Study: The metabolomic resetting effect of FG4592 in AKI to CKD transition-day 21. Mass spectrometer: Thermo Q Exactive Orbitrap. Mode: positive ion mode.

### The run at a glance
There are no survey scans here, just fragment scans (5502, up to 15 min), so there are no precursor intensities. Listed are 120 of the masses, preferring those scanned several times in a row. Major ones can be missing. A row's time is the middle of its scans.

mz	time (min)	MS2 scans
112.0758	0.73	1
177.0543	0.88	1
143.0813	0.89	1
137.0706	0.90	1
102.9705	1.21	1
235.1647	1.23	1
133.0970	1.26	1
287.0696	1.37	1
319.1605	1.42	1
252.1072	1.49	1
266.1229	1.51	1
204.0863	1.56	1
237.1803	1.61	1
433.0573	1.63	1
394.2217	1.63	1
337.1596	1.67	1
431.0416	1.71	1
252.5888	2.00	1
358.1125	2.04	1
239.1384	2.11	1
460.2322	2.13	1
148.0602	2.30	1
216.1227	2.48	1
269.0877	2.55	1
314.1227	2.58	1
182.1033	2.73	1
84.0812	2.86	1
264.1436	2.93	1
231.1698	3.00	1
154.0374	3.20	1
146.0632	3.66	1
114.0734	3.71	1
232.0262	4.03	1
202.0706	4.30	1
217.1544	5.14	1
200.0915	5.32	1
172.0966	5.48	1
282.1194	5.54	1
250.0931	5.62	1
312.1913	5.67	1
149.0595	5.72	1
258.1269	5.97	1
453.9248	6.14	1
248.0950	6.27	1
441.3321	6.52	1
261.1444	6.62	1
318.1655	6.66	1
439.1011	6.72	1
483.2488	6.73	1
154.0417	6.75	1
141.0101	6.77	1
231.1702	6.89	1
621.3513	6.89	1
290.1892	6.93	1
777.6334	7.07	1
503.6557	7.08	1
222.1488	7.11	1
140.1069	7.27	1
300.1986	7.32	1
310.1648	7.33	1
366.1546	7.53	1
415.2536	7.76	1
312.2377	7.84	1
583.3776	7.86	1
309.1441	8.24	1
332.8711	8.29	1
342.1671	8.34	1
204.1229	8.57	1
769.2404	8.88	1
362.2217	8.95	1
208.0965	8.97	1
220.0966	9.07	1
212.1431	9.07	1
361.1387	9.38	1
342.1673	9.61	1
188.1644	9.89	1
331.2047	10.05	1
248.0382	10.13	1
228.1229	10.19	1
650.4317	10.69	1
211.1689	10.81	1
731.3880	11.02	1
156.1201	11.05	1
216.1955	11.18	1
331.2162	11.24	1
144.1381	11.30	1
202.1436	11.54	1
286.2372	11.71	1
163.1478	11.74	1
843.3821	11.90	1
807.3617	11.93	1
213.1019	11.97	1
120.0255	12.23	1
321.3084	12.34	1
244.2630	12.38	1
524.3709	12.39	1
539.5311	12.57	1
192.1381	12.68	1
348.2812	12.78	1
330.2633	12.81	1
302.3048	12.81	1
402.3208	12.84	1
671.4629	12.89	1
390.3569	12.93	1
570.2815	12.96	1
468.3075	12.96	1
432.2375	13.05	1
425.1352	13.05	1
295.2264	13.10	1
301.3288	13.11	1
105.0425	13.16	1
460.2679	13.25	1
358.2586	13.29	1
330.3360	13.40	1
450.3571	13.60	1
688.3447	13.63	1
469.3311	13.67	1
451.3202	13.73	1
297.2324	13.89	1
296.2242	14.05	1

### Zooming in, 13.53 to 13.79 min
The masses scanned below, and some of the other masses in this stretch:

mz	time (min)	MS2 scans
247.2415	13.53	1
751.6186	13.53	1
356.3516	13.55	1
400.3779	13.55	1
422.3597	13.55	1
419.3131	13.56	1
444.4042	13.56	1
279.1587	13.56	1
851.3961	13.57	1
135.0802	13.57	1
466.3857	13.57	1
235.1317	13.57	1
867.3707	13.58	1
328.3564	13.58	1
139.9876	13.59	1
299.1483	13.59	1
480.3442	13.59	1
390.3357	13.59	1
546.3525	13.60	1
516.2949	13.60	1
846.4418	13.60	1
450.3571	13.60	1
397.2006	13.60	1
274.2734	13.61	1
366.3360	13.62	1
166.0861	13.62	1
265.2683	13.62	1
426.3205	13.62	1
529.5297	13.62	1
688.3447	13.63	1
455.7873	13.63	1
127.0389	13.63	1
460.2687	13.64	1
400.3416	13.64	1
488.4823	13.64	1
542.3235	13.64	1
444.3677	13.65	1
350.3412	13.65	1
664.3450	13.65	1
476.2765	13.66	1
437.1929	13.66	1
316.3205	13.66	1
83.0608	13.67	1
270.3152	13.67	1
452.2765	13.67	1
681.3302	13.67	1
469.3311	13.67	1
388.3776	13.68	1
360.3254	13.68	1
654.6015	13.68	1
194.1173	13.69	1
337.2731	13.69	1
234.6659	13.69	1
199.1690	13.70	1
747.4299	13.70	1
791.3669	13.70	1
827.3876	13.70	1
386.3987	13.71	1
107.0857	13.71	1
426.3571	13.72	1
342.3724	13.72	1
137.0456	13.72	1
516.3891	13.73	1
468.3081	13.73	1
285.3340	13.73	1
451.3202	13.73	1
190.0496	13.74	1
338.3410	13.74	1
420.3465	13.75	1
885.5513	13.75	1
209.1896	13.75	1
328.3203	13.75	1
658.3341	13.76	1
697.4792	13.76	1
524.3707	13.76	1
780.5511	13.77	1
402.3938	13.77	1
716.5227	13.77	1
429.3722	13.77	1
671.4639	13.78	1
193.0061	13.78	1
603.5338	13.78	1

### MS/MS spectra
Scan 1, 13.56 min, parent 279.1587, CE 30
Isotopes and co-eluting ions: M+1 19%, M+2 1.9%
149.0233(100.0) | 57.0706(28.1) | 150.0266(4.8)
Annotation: [M+H]+ of C16H22O4; a weak lead is Dibutyl phthalate, CCCCOC(=O)c1ccccc1C(=O)OCCCC or something close to it. Class: Benzene and substituted derivatives.
Peak assignments: 149.0233 C8H5O3+ loss of C8H18O; 57.0706 C4H9+

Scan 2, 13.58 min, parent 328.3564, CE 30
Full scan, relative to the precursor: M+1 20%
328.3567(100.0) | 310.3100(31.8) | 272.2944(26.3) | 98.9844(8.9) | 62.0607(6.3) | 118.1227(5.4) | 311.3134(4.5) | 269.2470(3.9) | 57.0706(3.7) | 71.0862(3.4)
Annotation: Neutral losses: C4H8 to 272.2944. Small ions: 118.1227 C6H16NO+, 71.0862 C5H11+, 62.0607 C2H8NO+.

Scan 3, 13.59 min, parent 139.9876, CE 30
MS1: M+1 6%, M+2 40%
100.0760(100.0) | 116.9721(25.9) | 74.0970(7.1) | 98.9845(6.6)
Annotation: Unassigned.

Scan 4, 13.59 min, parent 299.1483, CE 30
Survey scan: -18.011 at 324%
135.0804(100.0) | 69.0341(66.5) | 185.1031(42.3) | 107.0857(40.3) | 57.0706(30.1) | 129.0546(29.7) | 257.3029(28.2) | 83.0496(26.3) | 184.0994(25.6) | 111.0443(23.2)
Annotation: Likely formula C15H22O6 ([M+H]+, ion C15H23O6+). A better scan would help confirm this.
Peak assignments: 135.0804 C9H11O+ loss of C6H12O5; 129.0546 C6H9O3+ loss of C9H14O3; 111.0443 C6H7O2+ loss of C9H16O4; 107.0857 C8H11+ loss of C7H12O6; 83.0496 C5H7O+; 69.0341 C4H5O+; 57.0706 C4H9+
Possible structures for C15H22O6 [M+H]+ (probability): 12% Cc1ccc(C2OCC(O)C(C(O)C(O)CO)O2)cc1C; 10% Cc1ccc(C2OC(CO)C(O)C(C(O)CO)O2)cc1C; 5% Cc1ccc(C2OCC(O)C(C(O)C(O)CO)O2)c(C)c1; 73% something else

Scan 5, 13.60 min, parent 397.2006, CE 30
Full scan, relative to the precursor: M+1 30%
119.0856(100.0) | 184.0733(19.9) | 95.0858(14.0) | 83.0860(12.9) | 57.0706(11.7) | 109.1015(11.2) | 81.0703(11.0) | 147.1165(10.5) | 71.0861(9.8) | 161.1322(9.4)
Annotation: Ion formula C24H29O5+; adduct and structure open. A better scan would help confirm this.
Peak assignments: 161.1322 C12H17+; 147.1165 C11H15+; 119.0856 C9H11+; 109.1015 C8H13+; 95.0858 C7H11+; 83.0860 C6H11+; 81.0703 C6H9+; 71.0861 C5H11+; 57.0706 C4H9+

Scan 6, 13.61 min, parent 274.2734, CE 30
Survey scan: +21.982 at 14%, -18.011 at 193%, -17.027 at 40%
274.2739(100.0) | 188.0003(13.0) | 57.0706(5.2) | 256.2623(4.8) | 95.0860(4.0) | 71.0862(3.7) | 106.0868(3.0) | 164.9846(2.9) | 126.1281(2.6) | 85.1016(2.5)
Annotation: Ion formula C16H36NO2+; adduct and structure open.
Peak assignments: 274.2739 C16H36NO2+ precursor; 95.0860 C7H11+; 85.1016 C6H13+ loss of C10H23NO2; 71.0862 C5H11+; 57.0706 C4H9+

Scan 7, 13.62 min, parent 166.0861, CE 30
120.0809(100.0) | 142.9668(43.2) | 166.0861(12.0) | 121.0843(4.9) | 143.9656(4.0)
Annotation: [M+H]+ of C9H11NO2, probably Phenylalanine, NC(Cc1ccccc1)C(=O)O. Class: Carboxylic acids and derivatives. The spectrum may be mixed.
Peak assignments: 166.0861 C9H12NO2+ precursor; 120.0809 C8H10N+ phenylalanine immonium
Possible structures for C9H11NO2 [M+H]+ (probability): 88% Phenylalanine, NC(Cc1ccccc1)C(=O)O; 12% something else

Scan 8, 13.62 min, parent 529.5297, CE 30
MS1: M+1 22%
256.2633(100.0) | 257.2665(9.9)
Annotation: Tentative formulas, best first: C32H69N2O3+ 0.85. Top candidate: [M+H]+ of C32H68N2O3.

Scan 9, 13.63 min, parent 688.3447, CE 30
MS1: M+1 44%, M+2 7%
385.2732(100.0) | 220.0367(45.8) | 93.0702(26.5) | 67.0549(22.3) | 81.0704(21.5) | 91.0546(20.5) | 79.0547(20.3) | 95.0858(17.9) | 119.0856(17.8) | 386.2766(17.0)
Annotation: Best ion formula, uncertain: C33H55NO12P+.
Peak assignments: 220.0367 C7H11NO5P+; 119.0856 C9H11+; 95.0858 C7H11+; 93.0702 C7H9+; 91.0546 C7H7+; 81.0704 C6H9+; 79.0547 C6H7+; 67.0549 C5H7+
Possible structures for C33H54NO12P [M+H]+ (probability): 30% CCC=CCC=CCC=CCC=CCC=CCC=CCCC(=O)OC(CO)COP(=O)(O)OCCNCC1(O)OCC(O)C(O)C1O; 20% CCC=CCC=CCC=CCC=CCC=CCC=CCCC(=O)OCC(O)COP(=O)(O)OCCNCC1(O)OCC(O)C(O)C1O; 50% something else

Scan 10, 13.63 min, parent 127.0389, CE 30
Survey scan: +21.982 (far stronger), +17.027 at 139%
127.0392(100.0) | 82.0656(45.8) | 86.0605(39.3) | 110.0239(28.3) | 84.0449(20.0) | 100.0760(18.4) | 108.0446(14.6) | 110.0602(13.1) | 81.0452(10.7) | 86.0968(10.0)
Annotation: Small ions: 81.0452 C4H5N2+.

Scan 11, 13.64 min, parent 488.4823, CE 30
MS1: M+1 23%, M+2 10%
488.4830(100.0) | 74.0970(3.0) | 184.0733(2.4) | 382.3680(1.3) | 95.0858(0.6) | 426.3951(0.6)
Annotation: Small ions: 95.0858 C7H11+, 74.0970 C4H12N+.

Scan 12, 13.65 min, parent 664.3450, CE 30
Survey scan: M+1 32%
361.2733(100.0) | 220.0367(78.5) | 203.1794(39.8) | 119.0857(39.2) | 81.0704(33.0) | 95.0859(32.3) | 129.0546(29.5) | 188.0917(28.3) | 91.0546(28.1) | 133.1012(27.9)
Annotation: Likely formula C31H54NO12P ([M+H]+, ion C31H55NO12P+). Class: Glycerophospholipids.
Peak assignments: 361.2733 C23H37O3+; 220.0367 C7H11NO5P+; 203.1794 C15H23+; 188.0917 C8H14NO4+; 133.1012 C10H13+; 129.0546 C6H9O3+; 119.0857 C9H11+; 95.0859 C7H11+; 91.0546 C7H7+; 81.0704 C6H9+
Possible structures for C31H54NO12P [M+H]+ (probability): 15% CCCCCC=CCC=CCC=CCC=CCCCC(=O)OC(CO)COP(=O)(O)OCCNCC1(O)OCC(O)C(O)C1O (in silico); 3% CCCCCC=CCC=CCC=CCC=CCCCC(=O)OCC(O)COP(=O)(O)OCCNCC1(O)OCC(O)C(O)C1O (in silico); 82% something else

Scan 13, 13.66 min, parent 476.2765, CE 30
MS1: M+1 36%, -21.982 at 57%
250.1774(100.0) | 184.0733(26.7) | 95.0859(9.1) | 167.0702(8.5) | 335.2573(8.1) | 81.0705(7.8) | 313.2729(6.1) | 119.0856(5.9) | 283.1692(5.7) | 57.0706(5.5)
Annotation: Best ion formula, uncertain: C23H43NO7P+. The call may need more than this one scan.

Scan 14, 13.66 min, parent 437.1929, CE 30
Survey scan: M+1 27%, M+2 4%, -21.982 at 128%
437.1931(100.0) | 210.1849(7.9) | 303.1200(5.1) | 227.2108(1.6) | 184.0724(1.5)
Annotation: Best ion formula, uncertain: C24H30NaO6+. A better scan would help confirm this.

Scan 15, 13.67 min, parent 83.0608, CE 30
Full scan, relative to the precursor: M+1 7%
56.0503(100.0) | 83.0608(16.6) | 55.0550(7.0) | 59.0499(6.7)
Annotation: Tentatively Fomepizole, Cc1cn[nH]c1 (C4H6N2, [M+H]+).
Peak assignments: 83.0608 C4H7N2+ precursor; 56.0503 C3H6N+ loss of HCN
Possible structures for C4H6N2 [M+H]+ (probability): 53% Fomepizole, Cc1cn[nH]c1; 6% 4-methylimidazole, Cc1cnc[nH]1; 3% N-methylpyrazole, Cn1cccn1; 38% something else

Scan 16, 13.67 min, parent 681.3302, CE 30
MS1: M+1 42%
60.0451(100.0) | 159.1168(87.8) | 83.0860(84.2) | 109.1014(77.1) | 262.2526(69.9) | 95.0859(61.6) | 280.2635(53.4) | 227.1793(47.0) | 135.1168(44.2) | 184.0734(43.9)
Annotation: Small ions: 159.1168 C12H15+, 135.1168 C10H15+, 109.1014 C8H13+, 95.0859 C7H11+, 83.0860 C6H11+, 60.0451 C2H6NO+.

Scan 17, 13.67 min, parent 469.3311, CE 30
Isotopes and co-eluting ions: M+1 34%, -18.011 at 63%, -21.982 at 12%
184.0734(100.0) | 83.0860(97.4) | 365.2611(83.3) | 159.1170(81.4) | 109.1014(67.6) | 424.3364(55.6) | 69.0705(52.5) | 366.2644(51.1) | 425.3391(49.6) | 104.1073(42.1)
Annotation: Small ions: 159.1170 C12H15+, 109.1014 C8H13+, 104.1073 C5H14NO+, 83.0860 C6H11+, 69.0705 C5H9+.

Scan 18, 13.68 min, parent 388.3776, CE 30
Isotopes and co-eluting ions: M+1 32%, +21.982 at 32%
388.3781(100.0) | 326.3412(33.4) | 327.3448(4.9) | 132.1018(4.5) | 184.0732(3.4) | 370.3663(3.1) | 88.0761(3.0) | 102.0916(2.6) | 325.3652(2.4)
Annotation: Likely formula C23H49NO3 ([M+H]+, ion C23H50NO3+).
Peak assignments: 388.3781 C23H50NO3+ precursor; 326.3412 C21H44NO+ loss of C2H6O2; 132.1018 C6H14NO2+; 102.0916 C5H12NO+; 88.0761 C4H10NO+
Possible structures for C23H49NO3 [M+H]+ (probability): 20% CCCCCCCCCCCCCCCCCN(CCO)CCOCCO (in silico); 80% something else

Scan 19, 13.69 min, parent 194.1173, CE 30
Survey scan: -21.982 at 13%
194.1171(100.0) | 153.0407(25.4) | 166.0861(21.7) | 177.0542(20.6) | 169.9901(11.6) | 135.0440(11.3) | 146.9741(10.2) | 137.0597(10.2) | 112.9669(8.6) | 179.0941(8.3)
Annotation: Best ion formula, uncertain: C11H16NO2+.

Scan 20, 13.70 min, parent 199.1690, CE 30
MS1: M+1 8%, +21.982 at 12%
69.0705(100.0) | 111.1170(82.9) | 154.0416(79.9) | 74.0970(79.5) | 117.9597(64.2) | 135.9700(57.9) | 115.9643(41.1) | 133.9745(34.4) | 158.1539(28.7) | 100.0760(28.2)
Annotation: Ion formula C12H23O2+; adduct and structure open. Much of the strong signal is not assigned to this ion.

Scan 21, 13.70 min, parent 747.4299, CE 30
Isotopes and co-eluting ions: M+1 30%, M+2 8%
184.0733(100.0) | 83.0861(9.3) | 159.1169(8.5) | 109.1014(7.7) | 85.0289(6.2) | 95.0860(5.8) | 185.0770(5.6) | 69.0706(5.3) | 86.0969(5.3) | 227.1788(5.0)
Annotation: Small ions: 159.1169 C12H15+, 109.1014 C8H13+, 95.0860 C7H11+, 86.0969 C5H12N+, 85.0289 C4H5O2+, 83.0861 C6H11+, 69.0706 C5H9+.

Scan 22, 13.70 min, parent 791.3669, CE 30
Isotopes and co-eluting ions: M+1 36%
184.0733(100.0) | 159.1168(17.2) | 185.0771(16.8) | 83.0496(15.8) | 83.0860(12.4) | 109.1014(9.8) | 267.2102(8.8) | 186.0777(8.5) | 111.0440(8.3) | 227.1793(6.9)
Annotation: Small ions: 159.1168 C12H15+, 111.0440 C6H7O2+, 109.1014 C8H13+, 83.0860 C6H11+, 83.0496 C5H7O+.

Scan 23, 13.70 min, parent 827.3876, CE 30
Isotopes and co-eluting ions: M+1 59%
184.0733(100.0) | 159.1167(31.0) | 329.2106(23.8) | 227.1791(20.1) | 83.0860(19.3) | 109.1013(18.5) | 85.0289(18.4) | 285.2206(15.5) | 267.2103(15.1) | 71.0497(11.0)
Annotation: Small ions: 159.1167 C12H15+, 109.1013 C8H13+, 85.0289 C4H5O2+, 83.0860 C6H11+, 71.0497 C4H7O+.

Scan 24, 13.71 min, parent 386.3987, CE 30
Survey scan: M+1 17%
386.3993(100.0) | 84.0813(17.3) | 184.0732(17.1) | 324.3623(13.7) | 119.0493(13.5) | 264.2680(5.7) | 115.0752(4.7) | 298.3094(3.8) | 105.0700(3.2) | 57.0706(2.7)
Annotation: Small ions: 115.0752 C6H11O2+, 105.0700 C8H9+, 84.0813 C5H10N+, 57.0706 C4H9+.

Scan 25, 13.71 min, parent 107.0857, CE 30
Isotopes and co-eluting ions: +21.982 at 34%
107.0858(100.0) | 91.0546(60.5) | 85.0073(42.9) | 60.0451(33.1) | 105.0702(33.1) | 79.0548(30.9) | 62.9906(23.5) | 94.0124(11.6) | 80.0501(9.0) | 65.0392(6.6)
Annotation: Ion formula C8H11+; adduct and structure open. Possibly formed in the source.

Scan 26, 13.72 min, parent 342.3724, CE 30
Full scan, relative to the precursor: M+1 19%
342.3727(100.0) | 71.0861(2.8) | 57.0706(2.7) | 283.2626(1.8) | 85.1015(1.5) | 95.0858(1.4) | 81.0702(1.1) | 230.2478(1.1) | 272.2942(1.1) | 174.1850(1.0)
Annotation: Small ions: 174.1850 C10H24NO+, 95.0858 C7H11+, 85.1015 C6H13+, 81.0702 C6H9+, 71.0861 C5H11+, 57.0706 C4H9+.

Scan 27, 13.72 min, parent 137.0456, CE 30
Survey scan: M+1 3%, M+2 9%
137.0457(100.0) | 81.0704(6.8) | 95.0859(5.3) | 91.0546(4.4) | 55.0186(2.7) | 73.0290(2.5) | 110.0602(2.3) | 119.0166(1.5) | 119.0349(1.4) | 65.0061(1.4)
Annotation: Ion formula C5H5N4O+; adduct and structure open.

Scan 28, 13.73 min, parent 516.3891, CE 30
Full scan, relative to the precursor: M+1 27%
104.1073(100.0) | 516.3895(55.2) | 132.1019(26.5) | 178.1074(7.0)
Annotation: Best ion formula, uncertain: C28H54NO7+.
Peak assignments: 516.3895 C28H54NO7+ precursor; 178.1074 C7H16NO4+; 132.1019 C6H14NO2+; 104.1073 C5H14NO+

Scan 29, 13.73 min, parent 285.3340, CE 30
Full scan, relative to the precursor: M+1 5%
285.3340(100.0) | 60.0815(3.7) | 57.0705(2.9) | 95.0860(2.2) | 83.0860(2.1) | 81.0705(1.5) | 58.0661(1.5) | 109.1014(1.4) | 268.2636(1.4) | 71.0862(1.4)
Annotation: Small ions: 83.0860 C6H11+, 81.0705 C6H9+, 71.0862 C5H11+, 60.0815 C3H10N+, 57.0705 C4H9+.

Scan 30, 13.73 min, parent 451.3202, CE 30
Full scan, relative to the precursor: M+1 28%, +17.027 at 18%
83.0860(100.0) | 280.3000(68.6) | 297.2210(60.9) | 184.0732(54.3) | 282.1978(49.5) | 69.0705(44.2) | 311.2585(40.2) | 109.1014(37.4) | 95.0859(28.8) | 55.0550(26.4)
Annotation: Small ions: 109.1014 C8H13+, 95.0859 C7H11+, 83.0860 C6H11+, 69.0705 C5H9+.

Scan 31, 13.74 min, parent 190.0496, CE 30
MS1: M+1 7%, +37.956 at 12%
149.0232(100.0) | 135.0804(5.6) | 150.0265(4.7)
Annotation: Best ion formula, uncertain: C10H8NO3+.
Peak assignments: 149.0232 C8H5O3+ loss of C2H3N

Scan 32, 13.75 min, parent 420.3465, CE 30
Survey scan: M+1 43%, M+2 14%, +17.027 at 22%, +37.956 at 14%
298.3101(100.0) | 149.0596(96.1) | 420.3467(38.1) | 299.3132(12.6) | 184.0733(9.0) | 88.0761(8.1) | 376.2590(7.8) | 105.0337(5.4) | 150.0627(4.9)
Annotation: Best ion formula, uncertain: C26H46NO3+.
Peak assignments: 420.3467 C26H46NO3+ precursor; 298.3101 C19H40NO+ loss of C7H6O2; 149.0596 C9H9O2+; 105.0337 C7H5O+; 88.0761 C4H10NO+

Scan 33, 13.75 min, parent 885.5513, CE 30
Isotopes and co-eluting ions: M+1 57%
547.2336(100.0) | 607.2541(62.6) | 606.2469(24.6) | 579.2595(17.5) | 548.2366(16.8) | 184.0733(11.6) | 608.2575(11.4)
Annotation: [M+H]+ of C55H72N4O6; a weak lead is Pheophytin-b, C=Cc1c(C)c2cc3nc(c4c5[nH]c(cc6nc(cc1[nH]2)C(C=O)=C6CC)c(C)c5C(=O)C4C(=O)OC)C(CCC(=O)OCC=C(C)CCCC(C)CCCC(C)CCCC(C)C)C3C or something close to it. Class: Tetrapyrroles and derivatives.
Peak assignments: 607.2541 C35H35N4O6+; 606.2469 C35H34N4O6+•; 579.2595 C34H35N4O5+; 547.2336 C33H31N4O4+

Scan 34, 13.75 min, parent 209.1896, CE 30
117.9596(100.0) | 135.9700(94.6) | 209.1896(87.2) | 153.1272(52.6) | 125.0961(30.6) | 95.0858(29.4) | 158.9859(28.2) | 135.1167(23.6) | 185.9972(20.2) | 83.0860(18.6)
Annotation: Neutral losses: C4H8 to 153.1272. Small ions: 135.1167 C10H15+, 125.0961 C8H13O+, 95.0858 C7H11+, 83.0860 C6H11+. The spectrum may be mixed.

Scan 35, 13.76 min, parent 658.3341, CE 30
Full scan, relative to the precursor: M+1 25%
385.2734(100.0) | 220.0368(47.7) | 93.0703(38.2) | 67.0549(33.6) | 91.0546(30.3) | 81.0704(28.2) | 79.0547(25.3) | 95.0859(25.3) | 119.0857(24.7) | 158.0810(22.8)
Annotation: Small ions: 119.0857 C9H11+, 95.0859 C7H11+, 93.0703 C7H9+, 91.0546 C7H7+, 81.0704 C6H9+, 79.0547 C6H7+, 67.0549 C5H7+.

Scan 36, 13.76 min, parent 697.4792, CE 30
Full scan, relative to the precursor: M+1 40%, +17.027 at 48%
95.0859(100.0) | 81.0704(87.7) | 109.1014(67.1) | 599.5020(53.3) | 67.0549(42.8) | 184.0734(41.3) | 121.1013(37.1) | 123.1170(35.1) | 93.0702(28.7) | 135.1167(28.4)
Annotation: Tentative formulas, best first: C39H70O8P+ 0.87. Top candidate: [M+H]+ of C39H69O8P. If C39H70O8P+: peaks explained: 599.5020 C39H67O4+, 135.1167 C10H15+, 123.1170 C9H15+, 121.1013 C9H13+, 109.1014 C8H13+, 95.0859 C7H11+, 93.0702 C7H9+, 81.0704 C6H9+, 67.0549 C5H7+.

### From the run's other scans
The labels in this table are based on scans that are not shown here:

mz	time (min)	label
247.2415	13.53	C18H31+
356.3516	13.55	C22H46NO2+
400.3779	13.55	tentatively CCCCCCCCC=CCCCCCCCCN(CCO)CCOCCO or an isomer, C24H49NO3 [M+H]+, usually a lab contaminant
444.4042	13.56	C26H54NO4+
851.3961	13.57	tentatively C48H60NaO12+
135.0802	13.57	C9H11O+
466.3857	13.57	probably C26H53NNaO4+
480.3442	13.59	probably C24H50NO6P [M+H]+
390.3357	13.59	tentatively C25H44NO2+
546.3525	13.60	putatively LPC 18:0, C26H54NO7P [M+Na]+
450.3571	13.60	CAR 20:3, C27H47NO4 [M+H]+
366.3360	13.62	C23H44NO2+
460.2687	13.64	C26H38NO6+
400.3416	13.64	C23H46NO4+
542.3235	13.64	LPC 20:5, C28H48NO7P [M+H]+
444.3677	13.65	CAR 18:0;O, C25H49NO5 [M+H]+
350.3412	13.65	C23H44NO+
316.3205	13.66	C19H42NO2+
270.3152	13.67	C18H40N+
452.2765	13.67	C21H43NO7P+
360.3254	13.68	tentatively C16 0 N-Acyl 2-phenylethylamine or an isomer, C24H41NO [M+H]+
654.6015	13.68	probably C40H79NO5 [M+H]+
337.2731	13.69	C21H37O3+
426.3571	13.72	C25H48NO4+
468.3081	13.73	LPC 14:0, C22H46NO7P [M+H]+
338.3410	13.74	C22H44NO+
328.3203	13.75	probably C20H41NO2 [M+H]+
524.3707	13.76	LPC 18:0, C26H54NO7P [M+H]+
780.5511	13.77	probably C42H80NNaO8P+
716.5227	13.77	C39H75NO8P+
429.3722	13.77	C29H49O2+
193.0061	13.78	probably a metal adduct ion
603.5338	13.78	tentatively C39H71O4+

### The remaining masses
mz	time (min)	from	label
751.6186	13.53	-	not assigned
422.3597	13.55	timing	probably [M+Na]+ of the molecule that gives 400.3779 (tentatively CCCCCCCCC=CCCCCCCCCN(CCO)CCOCCO or an isomer), usually a lab contaminant
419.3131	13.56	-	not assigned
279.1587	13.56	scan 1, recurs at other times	tentatively Dibutyl phthalate or an isomer, C16H22O4 [M+H]+, usually a lab contaminant (perhaps background, or a peak's tail)
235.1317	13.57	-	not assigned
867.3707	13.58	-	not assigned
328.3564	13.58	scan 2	not assigned
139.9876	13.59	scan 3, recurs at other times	not assigned (perhaps background, or a peak's tail)
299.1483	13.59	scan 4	probably C15H22O6 [M+H]+
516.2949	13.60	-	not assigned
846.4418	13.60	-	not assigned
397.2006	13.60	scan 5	probably C24H29O5+
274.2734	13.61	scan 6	C16H36NO2+
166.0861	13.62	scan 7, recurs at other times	likely Phenylalanine, C9H11NO2 [M+H]+ (the spectrum may be mixed) (perhaps background, or a peak's tail)
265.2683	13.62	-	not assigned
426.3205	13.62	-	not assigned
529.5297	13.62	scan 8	not assigned
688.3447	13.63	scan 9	tentatively C33H55NO12P+
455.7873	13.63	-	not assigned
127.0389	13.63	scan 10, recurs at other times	not assigned (perhaps background, or a peak's tail)
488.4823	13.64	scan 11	not assigned
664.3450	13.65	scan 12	probably C31H54NO12P [M+H]+
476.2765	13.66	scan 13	tentatively C23H43NO7P+
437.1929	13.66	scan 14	tentatively C24H30NaO6+
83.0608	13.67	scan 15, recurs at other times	tentatively Fomepizole, C4H6N2 [M+H]+ (perhaps background, or a peak's tail)
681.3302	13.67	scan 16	not assigned
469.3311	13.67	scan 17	not assigned
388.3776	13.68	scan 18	probably C23H49NO3 [M+H]+
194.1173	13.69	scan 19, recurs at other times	tentatively C11H16NO2+ (perhaps background, or a peak's tail)
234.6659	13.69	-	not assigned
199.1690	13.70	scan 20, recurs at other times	probably C12H23O2+ (the spectrum may be mixed) (perhaps background, or a peak's tail)
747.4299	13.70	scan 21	not assigned
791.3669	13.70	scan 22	not assigned
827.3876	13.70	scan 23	not assigned
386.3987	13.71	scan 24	not assigned
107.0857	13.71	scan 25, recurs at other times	probably C8H11+ (perhaps background, or a peak's tail)
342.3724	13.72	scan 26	not assigned
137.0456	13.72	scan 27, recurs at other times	probably C5H5N4O+ (perhaps background, or a peak's tail)
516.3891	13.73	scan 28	tentatively C28H54NO7+
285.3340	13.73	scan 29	not assigned
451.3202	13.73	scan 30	not assigned
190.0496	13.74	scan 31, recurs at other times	tentatively C10H8NO3+ (perhaps background, or a peak's tail)
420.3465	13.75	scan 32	tentatively C26H46NO3+
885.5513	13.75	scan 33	tentatively Pheophytin-b or an isomer, C55H72N4O6 [M+H]+
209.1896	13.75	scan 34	not assigned
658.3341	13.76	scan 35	not assigned
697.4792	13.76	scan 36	not assigned
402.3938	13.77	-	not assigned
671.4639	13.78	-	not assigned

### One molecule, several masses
- At 13.55 min, 2 masses probably come from one molecule, tentatively CCCCCCCCC=CCCCCCCCCN(CCO)CCOCCO or an isomer (C24H49NO3), usually a lab contaminant: 400.3779 [M+H]+ and 422.3597 [M+Na]+.